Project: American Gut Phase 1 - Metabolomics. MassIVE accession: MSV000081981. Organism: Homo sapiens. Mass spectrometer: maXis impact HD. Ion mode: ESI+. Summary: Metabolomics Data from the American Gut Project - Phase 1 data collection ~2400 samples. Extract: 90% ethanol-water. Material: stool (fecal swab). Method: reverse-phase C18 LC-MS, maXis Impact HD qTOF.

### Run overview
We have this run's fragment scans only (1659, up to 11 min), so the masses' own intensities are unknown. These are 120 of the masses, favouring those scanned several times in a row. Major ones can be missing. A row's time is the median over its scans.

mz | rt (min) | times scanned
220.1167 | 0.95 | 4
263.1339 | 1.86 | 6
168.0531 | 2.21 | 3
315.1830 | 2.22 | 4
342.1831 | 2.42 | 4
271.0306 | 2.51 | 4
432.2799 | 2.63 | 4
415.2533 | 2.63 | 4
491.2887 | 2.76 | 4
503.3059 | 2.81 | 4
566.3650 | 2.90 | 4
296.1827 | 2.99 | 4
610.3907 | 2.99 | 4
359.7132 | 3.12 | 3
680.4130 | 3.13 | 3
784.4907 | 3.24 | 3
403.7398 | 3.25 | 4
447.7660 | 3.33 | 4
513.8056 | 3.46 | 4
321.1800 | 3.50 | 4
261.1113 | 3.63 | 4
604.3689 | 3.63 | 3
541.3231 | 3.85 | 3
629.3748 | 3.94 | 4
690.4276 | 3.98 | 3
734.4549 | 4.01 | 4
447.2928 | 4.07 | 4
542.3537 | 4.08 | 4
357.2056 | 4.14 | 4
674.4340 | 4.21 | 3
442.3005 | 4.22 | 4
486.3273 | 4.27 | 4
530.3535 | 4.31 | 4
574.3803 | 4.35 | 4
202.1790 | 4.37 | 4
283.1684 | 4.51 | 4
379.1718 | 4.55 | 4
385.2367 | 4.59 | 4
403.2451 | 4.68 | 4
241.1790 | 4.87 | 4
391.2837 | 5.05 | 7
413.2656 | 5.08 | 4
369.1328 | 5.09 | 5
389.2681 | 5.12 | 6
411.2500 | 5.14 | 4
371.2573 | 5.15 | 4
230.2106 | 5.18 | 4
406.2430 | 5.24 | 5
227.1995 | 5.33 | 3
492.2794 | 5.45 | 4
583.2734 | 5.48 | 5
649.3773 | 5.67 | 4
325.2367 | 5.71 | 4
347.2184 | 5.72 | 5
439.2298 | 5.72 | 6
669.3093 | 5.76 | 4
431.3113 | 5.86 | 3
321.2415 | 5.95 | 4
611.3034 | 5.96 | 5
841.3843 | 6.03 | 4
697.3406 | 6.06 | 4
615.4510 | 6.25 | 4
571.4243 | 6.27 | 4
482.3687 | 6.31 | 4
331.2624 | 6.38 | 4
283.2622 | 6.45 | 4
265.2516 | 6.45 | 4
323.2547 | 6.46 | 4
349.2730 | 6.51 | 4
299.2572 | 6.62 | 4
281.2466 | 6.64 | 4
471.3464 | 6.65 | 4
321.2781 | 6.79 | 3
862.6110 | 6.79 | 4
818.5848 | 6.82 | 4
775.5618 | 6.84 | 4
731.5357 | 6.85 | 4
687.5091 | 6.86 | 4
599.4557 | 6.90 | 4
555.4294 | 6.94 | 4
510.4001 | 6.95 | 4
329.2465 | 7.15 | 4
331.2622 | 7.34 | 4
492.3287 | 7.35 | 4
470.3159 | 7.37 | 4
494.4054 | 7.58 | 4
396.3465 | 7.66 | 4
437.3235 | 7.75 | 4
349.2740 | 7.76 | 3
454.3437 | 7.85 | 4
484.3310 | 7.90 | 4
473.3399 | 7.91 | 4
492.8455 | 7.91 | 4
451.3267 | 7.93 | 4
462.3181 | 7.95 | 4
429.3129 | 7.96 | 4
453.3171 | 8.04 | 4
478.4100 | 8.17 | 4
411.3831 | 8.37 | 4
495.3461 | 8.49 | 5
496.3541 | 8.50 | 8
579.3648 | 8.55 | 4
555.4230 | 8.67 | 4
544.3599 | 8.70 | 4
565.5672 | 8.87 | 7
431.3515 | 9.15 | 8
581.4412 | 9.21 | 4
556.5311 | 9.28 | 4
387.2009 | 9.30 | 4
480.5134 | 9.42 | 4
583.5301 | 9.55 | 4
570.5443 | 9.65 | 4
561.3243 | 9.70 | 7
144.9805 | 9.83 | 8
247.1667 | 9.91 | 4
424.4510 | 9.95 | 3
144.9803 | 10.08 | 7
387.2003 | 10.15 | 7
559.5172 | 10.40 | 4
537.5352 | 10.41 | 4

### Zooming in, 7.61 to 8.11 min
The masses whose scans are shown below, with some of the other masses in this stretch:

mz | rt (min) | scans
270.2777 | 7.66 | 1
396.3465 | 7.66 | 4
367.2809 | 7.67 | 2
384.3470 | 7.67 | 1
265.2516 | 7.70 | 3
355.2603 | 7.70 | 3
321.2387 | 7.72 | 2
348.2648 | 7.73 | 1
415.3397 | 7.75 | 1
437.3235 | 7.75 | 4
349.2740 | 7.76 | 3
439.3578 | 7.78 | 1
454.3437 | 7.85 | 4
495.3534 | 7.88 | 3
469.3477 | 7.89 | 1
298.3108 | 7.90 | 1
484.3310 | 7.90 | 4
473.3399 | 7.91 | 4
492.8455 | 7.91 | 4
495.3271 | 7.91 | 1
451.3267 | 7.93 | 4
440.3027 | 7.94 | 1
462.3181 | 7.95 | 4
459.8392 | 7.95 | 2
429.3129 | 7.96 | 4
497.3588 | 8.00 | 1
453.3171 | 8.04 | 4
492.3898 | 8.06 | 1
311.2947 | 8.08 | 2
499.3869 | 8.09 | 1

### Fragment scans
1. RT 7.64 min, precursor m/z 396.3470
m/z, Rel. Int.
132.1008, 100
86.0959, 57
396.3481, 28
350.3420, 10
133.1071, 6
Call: Ion C24H46NO3+, likely [M+H]+ of C24H45NO3; structure open. Estimated probability 0.96.
Assigned peaks: 396.3481 precursor; 350.3420 C23H44NO+ loss of CH2O2; 132.1008 C6H14NO2+; 86.0959 C5H12N+

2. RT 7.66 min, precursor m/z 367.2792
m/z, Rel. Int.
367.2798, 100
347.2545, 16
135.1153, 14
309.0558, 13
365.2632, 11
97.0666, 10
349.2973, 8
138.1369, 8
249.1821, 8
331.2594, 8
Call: Best ion formula, uncertain: C20H40NaO4+. A better scan would help confirm this.

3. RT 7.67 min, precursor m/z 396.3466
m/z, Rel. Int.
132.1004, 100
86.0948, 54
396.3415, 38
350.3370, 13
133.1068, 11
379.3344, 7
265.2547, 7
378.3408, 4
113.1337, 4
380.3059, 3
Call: The ion is C24H46NO3+. A better scan would help confirm this.

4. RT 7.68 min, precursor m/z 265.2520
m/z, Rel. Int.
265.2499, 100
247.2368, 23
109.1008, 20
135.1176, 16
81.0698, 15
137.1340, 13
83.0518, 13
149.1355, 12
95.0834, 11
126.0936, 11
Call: By mass alone: 135.1176 C10H15+, 109.1008 C8H13+, 81.0698 C6H9+.

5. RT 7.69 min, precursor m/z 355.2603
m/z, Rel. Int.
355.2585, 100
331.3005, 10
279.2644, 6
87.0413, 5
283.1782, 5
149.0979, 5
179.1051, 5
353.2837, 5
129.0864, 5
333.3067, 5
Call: The ion is C22H36NaO2+. Another ion of the same compound would help confirm this.

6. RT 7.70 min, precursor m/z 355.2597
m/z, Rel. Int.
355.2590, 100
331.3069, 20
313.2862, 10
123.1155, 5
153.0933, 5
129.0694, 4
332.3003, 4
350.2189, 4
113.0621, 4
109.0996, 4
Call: The ion is C22H36NaO2+. Another ion of the same compound would help confirm this.

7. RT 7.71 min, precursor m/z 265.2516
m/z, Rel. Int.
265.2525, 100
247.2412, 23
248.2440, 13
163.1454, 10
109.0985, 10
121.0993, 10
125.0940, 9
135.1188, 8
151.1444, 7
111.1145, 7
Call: The ion is C18H33O+.

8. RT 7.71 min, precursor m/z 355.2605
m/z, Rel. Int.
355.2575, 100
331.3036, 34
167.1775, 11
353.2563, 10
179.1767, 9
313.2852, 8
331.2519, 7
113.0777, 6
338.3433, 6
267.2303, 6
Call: The ion is C22H36NaO2+. Another ion of the same compound would help confirm this.

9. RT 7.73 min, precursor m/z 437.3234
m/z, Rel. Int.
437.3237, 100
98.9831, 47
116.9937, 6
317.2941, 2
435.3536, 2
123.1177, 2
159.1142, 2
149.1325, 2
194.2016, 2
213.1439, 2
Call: Best ion formula, uncertain: C24H46NaO5+. Another ion of the same compound would help confirm this. Estimated probability 0.61.

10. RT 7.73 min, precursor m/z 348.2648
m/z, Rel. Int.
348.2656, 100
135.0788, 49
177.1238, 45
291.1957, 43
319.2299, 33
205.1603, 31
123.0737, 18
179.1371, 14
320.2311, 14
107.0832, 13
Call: Unassigned.

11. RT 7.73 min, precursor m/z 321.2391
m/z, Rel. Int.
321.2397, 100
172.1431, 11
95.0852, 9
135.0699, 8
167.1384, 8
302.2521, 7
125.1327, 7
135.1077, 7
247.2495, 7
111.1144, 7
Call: Best ion formula, uncertain: C18H34NaO3+. A better scan would help confirm this.

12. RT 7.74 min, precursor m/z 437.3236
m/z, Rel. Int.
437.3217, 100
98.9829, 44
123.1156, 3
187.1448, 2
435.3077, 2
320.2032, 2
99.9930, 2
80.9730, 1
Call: Best ion formula, uncertain: C24H46NaO5+. Another ion of the same compound would help confirm this.

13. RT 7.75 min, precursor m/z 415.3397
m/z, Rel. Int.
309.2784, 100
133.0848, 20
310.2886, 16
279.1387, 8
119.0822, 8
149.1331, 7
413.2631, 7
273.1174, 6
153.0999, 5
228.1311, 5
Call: Tentatively 2-[2-(2-hydroxyethoxy)ethoxy]ethyl (Z)-octadec-9-enoate, CCCCCCCCC=CCCCCCCCC(=O)OCCOCCOCCO or a related isomer (C24H46O5, [M+H]+). Estimated probability 0.65.
Assigned peaks: 309.2784 C20H37O2+; 149.1331 C11H17+

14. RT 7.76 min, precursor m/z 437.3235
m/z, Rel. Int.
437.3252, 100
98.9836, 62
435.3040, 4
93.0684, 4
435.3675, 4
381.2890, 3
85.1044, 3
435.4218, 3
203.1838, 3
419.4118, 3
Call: Comes out with scan 13, and together they fit one molecule, C24H46O5, as [M+H]+ there and [M+Na]+ here. So this ion is probably C24H46NaO5+.

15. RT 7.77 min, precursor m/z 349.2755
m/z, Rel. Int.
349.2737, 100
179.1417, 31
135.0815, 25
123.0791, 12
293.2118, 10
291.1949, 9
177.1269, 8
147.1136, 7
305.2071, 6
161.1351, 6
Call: Best ion formula, uncertain: C22H37O3+. A better scan would help confirm this.

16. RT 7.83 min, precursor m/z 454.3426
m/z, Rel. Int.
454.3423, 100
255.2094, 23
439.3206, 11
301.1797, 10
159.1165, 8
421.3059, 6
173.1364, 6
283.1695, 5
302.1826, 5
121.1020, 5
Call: Ranked ion formulas (unconfirmed): C28H44N3O2+, score 0.22. By mass alone: 159.1165 C12H15+.

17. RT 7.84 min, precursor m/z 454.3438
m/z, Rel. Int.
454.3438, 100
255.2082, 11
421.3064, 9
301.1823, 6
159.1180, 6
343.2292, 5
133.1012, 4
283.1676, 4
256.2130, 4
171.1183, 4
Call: By mass alone: 133.1012 C10H13+.

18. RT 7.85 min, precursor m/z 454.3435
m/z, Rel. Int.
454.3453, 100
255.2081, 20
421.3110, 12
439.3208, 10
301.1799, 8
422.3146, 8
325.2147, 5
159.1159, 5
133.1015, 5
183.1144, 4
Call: Mass differences fit CH4O to 422.3146. By mass alone: 159.1159 C12H15+, 133.1015 C10H13+.

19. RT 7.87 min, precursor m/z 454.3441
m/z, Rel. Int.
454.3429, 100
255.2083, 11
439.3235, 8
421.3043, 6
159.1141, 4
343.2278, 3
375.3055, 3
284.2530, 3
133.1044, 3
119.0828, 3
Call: Not annotated.

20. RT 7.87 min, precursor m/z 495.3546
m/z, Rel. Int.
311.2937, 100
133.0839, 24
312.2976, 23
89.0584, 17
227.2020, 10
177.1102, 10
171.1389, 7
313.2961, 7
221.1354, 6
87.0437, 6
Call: Best ion formula, uncertain: C24H52N2O6P+. A better scan would help confirm this. Estimated probability 0.81.
Assigned peaks: 311.2937 C20H39O2+; 87.0437 C4H7O2+

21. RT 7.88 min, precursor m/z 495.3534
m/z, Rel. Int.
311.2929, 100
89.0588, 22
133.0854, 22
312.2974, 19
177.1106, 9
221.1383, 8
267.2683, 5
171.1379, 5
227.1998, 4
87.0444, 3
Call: Best ion formula, uncertain: C24H52N2O6P+. A better scan would help confirm this. Estimated probability 0.76.
Assigned peaks: 311.2929 C20H39O2+; 267.2683 C18H35O+; 227.1998 C14H27O2+; 171.1379 C10H19O2+

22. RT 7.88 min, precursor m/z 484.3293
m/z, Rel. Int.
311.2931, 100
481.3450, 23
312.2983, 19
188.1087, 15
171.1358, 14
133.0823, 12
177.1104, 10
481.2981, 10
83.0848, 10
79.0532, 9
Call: By mass alone: 83.0848 C6H11+, 79.0532 C6H7+.

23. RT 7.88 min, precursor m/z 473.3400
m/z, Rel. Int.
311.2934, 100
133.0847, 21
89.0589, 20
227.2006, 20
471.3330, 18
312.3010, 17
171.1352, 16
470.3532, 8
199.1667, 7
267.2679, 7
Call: Tentatively Phylloquinone, CC(=CCC1=C(C)C(=O)c2ccccc2C1=O)CCCC(C)CCCC(C)CCCC(C)C or a related isomer (C31H46O2, [M+Na]+). A better scan would help confirm this. Estimated probability 0.53.
Assigned peaks: 311.2934 C20H39O2+; 267.2679 C18H35O+; 227.2006 C14H27O2+

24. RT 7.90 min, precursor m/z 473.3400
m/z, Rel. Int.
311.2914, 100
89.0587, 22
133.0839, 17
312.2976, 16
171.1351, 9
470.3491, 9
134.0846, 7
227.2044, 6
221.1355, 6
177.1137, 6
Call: Best ion formula, uncertain: C31H46NaO2+. A better scan would help confirm this.

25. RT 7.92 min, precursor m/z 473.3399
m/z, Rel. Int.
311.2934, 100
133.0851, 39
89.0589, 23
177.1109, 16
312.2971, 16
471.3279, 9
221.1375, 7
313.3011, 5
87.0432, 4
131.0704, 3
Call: Tentatively Phylloquinone, CC(=CCC1=C(C)C(=O)c2ccccc2C1=O)CCCC(C)CCCC(C)CCCC(C)C or a related isomer (C31H46O2, [M+Na]+). A better scan would help confirm this. Estimated probability 0.54.
Assigned peaks: 311.2934 C20H39O2+

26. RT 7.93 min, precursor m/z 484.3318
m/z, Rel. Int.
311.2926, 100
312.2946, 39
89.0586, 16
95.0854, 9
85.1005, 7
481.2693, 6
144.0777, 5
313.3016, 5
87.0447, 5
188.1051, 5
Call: By mass alone: 95.0854 C7H11+, 89.0586 C4H9O2+, 85.1005 C6H13+.

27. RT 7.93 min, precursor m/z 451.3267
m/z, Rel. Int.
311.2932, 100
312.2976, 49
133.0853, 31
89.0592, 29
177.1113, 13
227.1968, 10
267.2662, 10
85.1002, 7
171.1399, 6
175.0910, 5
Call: By mass alone: 89.0592 C4H9O2+, 85.1002 C6H13+.

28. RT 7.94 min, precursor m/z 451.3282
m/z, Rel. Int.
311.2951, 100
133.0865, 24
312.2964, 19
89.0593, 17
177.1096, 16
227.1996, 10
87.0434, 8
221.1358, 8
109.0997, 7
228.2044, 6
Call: By mass alone: 133.0865 C6H13O3+, 89.0593 C4H9O2+, 87.0434 C4H7O2+.

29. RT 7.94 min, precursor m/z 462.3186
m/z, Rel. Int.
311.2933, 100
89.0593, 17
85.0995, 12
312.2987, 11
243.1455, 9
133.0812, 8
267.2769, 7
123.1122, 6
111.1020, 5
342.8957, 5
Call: Best ion formula, uncertain: C27H44NO5+. A better scan would help confirm this. Estimated probability 0.81.
Assigned peaks: 311.2933 C20H39O2+

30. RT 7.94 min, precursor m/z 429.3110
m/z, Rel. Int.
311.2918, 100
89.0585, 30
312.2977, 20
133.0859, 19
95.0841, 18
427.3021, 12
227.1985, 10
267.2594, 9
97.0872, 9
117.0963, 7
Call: Best ion formula, uncertain: C26H41N2O3+. A better scan would help confirm this.

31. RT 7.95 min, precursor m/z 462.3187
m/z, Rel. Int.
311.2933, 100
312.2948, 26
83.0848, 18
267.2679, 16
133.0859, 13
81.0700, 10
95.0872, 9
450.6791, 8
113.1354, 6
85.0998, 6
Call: Best ion formula, uncertain: C27H44NO5+. A better scan would help confirm this. Estimated probability 0.79.
Candidates for C27H40O5 [M+NH4]+, with the chance of each: Nummularogenin, CC1CCC2(OC1)OC1CC3C4CCC5CC(O)C(=O)CC5(C)C4CC(=O)C3(C)C1C2C, p=7%; CC1CCC2(OC1)OC1CC3C4CCC5CC(O)CCC5(C)C4C(=O)C(=O)C3(C)C1C2C, p=6%; Kammogenin, CC1CCC2(OC1)OC1CC3C4CC=C5CC(O)C(O)CC5(C)C4CC(=O)C3(C)C1C2C, p=5%; CC1COC2(OC3CC4C5CCC6CC(O)CCC6(C)C5CC(=O)C4(C)C3C2C)C(=O)C1, p=3%; not listed, p=79%
Assigned peaks: 311.2933 C20H39O2+; 267.2679 C18H35O+; 83.0848 C6H11+; 81.0700 C6H9+

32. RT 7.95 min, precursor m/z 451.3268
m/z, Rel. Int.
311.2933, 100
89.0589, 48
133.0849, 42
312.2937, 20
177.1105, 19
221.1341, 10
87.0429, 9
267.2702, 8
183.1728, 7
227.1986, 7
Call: By mass alone: 89.0589 C4H9O2+, 87.0429 C4H7O2+.

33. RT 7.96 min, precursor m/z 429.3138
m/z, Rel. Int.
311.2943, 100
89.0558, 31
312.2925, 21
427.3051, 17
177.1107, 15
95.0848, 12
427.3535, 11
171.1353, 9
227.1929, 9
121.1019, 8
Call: Best ion formula, uncertain: C26H41N2O3+. A better scan would help confirm this.

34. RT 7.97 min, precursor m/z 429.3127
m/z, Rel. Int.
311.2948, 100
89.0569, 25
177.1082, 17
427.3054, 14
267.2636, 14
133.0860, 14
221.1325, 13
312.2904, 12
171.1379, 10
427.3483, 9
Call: Best ion formula, uncertain: C26H41N2O3+. A better scan would help confirm this.

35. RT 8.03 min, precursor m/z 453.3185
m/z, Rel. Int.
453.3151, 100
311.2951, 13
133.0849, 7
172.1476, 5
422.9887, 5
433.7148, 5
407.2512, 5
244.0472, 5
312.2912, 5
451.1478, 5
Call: Tentatively Sorbitan stearate, CCCCCCCCCCCCCCCCCC(=O)OCC(O)C1OCC(O)C1O or a related isomer (C24H46O6, [M+Na]+).

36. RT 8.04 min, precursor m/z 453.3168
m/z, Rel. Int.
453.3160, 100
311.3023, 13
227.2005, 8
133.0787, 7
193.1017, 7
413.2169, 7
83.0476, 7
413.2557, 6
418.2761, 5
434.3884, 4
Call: Best ion formula, uncertain: C24H46NaO6+. A better scan would help confirm this.

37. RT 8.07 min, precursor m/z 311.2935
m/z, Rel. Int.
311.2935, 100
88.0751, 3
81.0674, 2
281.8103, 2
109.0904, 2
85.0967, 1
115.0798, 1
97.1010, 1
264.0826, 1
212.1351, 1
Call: The ion is C20H39O2+. A better scan would help confirm this.

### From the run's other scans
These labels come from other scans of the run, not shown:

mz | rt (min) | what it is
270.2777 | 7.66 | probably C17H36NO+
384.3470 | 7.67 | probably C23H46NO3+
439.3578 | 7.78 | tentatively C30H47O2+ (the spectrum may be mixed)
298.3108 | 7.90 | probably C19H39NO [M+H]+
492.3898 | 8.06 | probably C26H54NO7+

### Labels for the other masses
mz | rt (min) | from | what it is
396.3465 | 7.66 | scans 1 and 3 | probably C24H45NO3 [M+H]+
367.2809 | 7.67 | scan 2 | tentatively C20H40NaO4+
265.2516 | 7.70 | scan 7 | probably C18H33O+
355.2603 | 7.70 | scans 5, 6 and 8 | probably C22H36NaO2+
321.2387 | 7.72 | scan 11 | tentatively C18H34NaO3+
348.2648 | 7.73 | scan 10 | unlabelled
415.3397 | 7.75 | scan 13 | tentatively 2-[2-(2-hydroxyethoxy)ethoxy]ethyl (Z)-octadec-9-enoate or an isomer, C24H46O5 [M+H]+, usually a lab contaminant
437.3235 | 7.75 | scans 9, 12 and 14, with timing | probably [M+Na]+ of the molecule that gives 415.3397 (C24H46O5), usually a lab contaminant
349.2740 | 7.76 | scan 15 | tentatively C22H37O3+
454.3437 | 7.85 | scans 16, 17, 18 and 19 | unlabelled
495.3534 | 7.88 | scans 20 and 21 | tentatively C24H52N2O6P+
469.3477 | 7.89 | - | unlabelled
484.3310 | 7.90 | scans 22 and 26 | unlabelled
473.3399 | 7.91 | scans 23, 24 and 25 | tentatively Phylloquinone or an isomer, C31H46O2 [M+Na]+
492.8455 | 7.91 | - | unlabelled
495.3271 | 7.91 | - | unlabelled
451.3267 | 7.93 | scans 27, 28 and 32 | unlabelled
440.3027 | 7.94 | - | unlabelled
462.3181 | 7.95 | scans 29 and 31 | tentatively C27H44NO5+
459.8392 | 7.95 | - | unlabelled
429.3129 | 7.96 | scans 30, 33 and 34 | tentatively C26H41N2O3+
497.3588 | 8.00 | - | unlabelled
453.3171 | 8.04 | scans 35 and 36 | tentatively Sorbitan stearate or an isomer, C24H46O6 [M+Na]+, usually a lab contaminant
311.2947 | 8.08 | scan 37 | probably C20H39O2+
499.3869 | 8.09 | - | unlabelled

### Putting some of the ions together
- At 7.75 min, 2 masses probably come from one molecule, tentatively 2-[2-(2-hydroxyethoxy)ethoxy]ethyl (Z)-octadec-9-enoate or an isomer (C24H46O5), usually a lab contaminant: 415.3397 [M+H]+ and 437.3235 [M+Na]+.